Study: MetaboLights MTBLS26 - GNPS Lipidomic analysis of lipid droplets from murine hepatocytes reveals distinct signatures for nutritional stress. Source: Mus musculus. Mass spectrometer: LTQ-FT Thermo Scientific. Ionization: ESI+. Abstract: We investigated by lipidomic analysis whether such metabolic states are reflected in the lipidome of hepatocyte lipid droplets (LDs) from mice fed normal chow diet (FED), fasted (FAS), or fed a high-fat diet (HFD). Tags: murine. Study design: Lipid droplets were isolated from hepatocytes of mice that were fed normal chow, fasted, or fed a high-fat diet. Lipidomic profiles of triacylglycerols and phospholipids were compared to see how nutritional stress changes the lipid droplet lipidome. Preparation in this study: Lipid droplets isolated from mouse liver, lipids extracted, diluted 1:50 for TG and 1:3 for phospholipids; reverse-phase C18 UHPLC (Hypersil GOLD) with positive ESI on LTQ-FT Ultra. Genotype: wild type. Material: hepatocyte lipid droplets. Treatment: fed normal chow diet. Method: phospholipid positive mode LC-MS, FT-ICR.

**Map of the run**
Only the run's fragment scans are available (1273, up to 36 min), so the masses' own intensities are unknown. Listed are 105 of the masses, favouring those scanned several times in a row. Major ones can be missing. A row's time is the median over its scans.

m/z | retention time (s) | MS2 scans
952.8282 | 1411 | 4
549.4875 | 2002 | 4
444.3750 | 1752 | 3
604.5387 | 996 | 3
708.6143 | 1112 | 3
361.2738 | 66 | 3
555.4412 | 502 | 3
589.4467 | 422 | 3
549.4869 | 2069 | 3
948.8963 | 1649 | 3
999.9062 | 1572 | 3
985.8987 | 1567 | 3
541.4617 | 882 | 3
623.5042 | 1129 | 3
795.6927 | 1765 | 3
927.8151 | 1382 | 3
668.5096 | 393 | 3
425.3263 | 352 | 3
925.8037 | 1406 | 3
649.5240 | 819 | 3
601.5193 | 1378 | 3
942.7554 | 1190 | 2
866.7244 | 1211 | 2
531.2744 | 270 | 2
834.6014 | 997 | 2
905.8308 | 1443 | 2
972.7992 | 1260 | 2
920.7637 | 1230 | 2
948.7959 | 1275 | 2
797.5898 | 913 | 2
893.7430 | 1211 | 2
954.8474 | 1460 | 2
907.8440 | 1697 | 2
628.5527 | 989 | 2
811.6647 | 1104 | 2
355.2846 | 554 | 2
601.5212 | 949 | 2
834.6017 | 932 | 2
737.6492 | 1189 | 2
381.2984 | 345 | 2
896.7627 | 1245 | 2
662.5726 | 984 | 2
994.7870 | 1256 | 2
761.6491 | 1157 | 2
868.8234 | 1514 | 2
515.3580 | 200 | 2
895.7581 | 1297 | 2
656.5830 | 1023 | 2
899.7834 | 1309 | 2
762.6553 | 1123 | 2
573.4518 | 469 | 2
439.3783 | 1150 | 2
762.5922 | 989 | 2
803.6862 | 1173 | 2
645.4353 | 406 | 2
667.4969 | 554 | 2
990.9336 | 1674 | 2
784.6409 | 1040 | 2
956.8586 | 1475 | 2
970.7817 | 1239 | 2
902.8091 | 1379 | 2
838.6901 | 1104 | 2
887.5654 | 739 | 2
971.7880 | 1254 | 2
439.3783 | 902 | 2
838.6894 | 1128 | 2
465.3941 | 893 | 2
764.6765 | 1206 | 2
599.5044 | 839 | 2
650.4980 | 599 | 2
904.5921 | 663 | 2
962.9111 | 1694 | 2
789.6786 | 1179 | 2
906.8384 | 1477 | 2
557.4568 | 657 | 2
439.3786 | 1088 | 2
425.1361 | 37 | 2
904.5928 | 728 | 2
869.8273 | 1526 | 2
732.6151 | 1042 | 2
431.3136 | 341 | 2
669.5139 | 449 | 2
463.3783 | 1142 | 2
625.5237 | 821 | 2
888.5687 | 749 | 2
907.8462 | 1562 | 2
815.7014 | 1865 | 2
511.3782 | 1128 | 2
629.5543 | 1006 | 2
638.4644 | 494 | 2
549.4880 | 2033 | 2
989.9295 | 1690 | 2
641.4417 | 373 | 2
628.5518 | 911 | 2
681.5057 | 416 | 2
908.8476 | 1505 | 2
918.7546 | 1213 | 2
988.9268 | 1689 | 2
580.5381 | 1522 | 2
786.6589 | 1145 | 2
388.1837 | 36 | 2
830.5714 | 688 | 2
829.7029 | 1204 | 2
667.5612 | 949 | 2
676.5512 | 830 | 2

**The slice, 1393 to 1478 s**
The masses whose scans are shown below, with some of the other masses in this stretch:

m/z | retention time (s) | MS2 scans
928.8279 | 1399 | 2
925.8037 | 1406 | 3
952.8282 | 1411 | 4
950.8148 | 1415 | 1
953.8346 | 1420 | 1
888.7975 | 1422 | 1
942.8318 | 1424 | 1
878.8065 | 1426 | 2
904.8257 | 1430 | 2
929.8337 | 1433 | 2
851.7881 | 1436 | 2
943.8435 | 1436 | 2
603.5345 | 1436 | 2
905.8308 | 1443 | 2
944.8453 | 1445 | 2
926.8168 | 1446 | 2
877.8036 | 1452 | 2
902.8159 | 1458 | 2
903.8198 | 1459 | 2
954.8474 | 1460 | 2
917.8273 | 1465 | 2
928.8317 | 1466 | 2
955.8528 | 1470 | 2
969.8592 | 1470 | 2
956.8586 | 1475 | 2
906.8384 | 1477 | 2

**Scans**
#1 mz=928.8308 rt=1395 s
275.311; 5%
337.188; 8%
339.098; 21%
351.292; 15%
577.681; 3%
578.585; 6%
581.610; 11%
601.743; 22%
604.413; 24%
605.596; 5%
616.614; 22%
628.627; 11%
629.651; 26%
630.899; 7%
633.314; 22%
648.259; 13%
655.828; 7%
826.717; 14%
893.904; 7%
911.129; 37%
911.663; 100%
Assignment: Tentative composition C59H110NO6+. Some main peaks are unassigned, so the spectrum may be mixed.

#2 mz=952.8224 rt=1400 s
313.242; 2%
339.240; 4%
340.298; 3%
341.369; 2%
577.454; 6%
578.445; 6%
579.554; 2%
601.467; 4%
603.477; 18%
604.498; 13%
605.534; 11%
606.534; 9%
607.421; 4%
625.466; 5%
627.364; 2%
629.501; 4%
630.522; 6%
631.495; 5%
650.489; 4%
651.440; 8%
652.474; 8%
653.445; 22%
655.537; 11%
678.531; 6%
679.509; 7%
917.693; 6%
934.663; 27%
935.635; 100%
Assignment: Tentative composition C61H110NO6+. A better scan would help confirm this. Some main peaks are unassigned, so the spectrum may be mixed.

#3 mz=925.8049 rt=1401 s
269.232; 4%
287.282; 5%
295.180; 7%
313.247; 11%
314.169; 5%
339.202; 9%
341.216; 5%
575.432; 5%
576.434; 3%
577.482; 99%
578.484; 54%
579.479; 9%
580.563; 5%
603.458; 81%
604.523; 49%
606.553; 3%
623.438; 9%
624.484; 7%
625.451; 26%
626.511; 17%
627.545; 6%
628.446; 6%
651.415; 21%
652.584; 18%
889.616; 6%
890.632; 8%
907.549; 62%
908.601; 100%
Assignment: Tentative composition C59H106NO6+. What was isolated is the M+1 isotope of that ion.

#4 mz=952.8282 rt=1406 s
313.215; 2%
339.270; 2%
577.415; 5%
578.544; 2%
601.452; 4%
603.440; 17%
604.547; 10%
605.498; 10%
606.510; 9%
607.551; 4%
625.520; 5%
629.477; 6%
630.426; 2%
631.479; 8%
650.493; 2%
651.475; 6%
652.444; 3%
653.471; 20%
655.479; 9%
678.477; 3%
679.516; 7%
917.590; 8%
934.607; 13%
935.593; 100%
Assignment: Tentative composition C61H110NO6+. Some main peaks are unassigned, so the spectrum may be mixed.

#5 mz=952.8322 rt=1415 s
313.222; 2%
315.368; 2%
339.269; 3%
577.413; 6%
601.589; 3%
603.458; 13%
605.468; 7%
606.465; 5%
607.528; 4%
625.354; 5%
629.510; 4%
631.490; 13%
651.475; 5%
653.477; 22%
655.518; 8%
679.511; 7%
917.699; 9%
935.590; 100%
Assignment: Tentative composition C61H110NO6+. Some main peaks are unassigned, so the spectrum may be mixed.

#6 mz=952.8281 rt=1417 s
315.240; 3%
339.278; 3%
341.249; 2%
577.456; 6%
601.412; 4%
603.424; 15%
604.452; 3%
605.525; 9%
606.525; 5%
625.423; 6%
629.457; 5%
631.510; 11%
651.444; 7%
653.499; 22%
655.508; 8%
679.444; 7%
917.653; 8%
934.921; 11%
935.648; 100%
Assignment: Tentative composition C61H110NO6+. A better scan would help confirm this. Some main peaks are unassigned, so the spectrum may be mixed.

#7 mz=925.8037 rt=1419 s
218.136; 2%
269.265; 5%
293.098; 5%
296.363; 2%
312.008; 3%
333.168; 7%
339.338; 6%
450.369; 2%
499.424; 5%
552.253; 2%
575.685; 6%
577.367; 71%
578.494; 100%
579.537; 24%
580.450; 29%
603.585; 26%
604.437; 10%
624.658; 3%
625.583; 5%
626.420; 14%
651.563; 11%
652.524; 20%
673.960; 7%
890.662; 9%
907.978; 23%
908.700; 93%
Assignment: Tentative composition C59H106NO6+. What was isolated is the M+1 isotope of that ion.

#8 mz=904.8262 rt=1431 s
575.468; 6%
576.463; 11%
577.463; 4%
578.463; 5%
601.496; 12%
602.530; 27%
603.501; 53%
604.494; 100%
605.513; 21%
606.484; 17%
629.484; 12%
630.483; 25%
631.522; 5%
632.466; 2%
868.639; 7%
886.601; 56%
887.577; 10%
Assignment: Tentative composition C57H110NO6+. A better scan would help confirm this. Some main peaks are unassigned, so the spectrum may be mixed.

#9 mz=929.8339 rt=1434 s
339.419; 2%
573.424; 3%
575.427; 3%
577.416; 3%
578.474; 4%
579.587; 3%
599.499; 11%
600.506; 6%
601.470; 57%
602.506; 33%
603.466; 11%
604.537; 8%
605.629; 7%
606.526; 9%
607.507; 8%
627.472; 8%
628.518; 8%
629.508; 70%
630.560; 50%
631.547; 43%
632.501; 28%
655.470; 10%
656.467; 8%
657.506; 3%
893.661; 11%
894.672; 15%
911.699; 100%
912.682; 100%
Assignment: Tentative composition C59H110NO6+. What was isolated is the M+1 isotope of that ion.

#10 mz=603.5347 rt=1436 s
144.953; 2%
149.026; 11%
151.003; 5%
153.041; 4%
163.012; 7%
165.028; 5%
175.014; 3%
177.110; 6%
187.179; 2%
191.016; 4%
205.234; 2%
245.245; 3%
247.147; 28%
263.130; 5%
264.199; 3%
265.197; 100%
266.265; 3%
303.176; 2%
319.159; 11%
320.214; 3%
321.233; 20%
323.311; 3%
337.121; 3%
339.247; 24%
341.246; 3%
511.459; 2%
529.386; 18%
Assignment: Tentative composition C39H71O4+. A better scan would help confirm this.

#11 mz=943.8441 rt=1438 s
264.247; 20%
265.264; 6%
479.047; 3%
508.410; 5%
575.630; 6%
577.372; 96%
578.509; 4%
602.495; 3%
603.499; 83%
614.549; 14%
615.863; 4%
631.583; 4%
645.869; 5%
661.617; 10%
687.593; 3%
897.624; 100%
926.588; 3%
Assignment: Tentative composition C59H111N2O6+. Another ion of the same compound would help confirm this. Some main peaks are unassigned, so the spectrum may be mixed.

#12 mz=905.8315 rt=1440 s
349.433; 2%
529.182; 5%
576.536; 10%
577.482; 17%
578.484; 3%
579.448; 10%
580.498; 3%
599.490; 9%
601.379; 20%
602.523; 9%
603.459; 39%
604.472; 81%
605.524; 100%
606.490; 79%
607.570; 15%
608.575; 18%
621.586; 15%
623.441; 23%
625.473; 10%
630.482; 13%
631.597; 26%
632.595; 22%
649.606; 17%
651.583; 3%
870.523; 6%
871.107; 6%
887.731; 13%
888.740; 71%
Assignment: Tentative composition C57H110NO6+. What was isolated is the M+1 isotope of that ion.

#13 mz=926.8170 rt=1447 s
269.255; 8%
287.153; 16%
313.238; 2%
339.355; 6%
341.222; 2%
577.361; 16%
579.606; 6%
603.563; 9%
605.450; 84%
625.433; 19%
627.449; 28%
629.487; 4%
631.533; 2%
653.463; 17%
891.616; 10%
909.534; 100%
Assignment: Tentative composition C59H108NO6+. Some main peaks are unassigned, so the spectrum may be mixed.

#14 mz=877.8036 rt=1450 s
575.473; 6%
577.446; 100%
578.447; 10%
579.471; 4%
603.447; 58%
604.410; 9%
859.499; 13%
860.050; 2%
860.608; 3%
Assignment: Tentative composition C54H105N2O6+. Another ion of the same compound would help confirm this. Some main peaks are unassigned, so the spectrum may be mixed.

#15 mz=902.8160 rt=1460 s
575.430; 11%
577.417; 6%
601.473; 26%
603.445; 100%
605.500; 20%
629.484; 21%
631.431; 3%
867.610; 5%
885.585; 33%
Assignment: Tentative composition C57H108NO6+. A better scan would help confirm this. Some main peaks are unassigned, so the spectrum may be mixed.

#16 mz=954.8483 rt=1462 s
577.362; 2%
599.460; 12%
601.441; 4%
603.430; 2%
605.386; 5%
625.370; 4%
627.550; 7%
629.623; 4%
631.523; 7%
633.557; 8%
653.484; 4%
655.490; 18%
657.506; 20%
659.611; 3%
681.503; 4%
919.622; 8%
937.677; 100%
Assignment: Tentative composition C61H112NO6+. Some main peaks are unassigned, so the spectrum may be mixed.

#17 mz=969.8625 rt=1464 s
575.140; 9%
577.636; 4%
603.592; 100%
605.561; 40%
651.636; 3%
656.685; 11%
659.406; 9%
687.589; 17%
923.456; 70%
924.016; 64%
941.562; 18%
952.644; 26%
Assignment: Tentative composition C61H113N2O6+. Another ion of the same compound would help confirm this. Some main peaks are unassigned, so the spectrum may be mixed.

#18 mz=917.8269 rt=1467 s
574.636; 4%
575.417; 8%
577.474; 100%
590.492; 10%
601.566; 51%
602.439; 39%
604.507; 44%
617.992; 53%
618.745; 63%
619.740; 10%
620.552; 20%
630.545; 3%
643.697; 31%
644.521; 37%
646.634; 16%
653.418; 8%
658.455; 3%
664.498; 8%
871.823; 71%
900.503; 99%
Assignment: Tentative composition C57H109N2O6+. Another ion of the same compound would help confirm this.
Fragment ions: m/z 871.823 C56H107N2O4+ (CH2O2 lost); m/z 601.566 C39H73N2O2+

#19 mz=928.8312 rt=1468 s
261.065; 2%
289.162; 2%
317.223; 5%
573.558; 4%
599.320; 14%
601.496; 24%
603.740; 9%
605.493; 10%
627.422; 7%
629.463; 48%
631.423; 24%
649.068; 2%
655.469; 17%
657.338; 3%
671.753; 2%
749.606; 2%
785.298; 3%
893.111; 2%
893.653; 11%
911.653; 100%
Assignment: Tentative composition C59H110NO6+. Some main peaks are unassigned, so the spectrum may be mixed.

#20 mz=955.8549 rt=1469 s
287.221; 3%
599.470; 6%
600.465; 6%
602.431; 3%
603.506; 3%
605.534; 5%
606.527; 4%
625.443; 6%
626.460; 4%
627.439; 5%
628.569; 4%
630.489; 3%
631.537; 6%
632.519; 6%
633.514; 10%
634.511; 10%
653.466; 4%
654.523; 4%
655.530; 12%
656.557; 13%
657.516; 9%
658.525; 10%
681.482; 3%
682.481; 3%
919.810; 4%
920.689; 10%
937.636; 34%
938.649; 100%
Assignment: Tentative composition C61H112NO6+. What was isolated is the M+1 isotope of that ion.

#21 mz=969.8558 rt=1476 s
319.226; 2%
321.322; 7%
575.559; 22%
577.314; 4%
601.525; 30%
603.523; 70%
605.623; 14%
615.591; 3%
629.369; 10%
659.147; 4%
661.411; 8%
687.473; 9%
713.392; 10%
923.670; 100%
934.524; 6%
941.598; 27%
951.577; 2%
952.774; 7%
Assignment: Tentative composition C61H113N2O6+. Another ion of the same compound would help confirm this. Some main peaks are unassigned, so the spectrum may be mixed.

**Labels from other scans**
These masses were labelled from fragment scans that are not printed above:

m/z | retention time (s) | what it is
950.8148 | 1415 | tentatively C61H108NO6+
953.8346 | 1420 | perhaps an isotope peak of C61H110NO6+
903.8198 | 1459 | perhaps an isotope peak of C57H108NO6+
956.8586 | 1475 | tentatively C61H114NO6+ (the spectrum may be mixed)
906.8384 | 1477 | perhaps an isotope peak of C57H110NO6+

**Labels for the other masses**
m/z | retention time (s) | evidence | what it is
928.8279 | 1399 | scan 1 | tentatively C59H110NO6+ (the spectrum may be mixed)
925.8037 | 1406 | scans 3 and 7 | perhaps an isotope peak of C59H106NO6+
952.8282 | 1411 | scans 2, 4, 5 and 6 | tentatively C61H110NO6+ (the spectrum may be mixed)
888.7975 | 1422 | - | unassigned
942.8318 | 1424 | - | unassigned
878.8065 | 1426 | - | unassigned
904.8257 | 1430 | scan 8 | tentatively C57H110NO6+ (the spectrum may be mixed)
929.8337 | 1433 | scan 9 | perhaps an isotope peak of C59H110NO6+
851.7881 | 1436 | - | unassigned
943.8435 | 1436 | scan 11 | tentatively C59H111N2O6+ (the spectrum may be mixed)
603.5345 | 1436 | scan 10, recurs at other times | tentatively C39H71O4+ (perhaps background, or a peak's tail)
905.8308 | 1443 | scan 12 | perhaps an isotope peak of C57H110NO6+
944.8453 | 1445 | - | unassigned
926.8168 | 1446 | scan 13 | tentatively C59H108NO6+ (the spectrum may be mixed)
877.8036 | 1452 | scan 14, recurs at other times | tentatively C54H105N2O6+ (the spectrum may be mixed) (perhaps background, or a peak's tail)
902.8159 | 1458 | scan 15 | tentatively C57H108NO6+ (the spectrum may be mixed)
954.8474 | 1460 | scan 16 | tentatively C61H112NO6+ (the spectrum may be mixed)
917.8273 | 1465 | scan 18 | tentatively C57H109N2O6+
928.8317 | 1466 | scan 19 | tentatively C59H110NO6+ (the spectrum may be mixed)
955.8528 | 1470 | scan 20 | perhaps an isotope peak of C61H112NO6+
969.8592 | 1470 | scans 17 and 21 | tentatively C61H113N2O6+ (the spectrum may be mixed)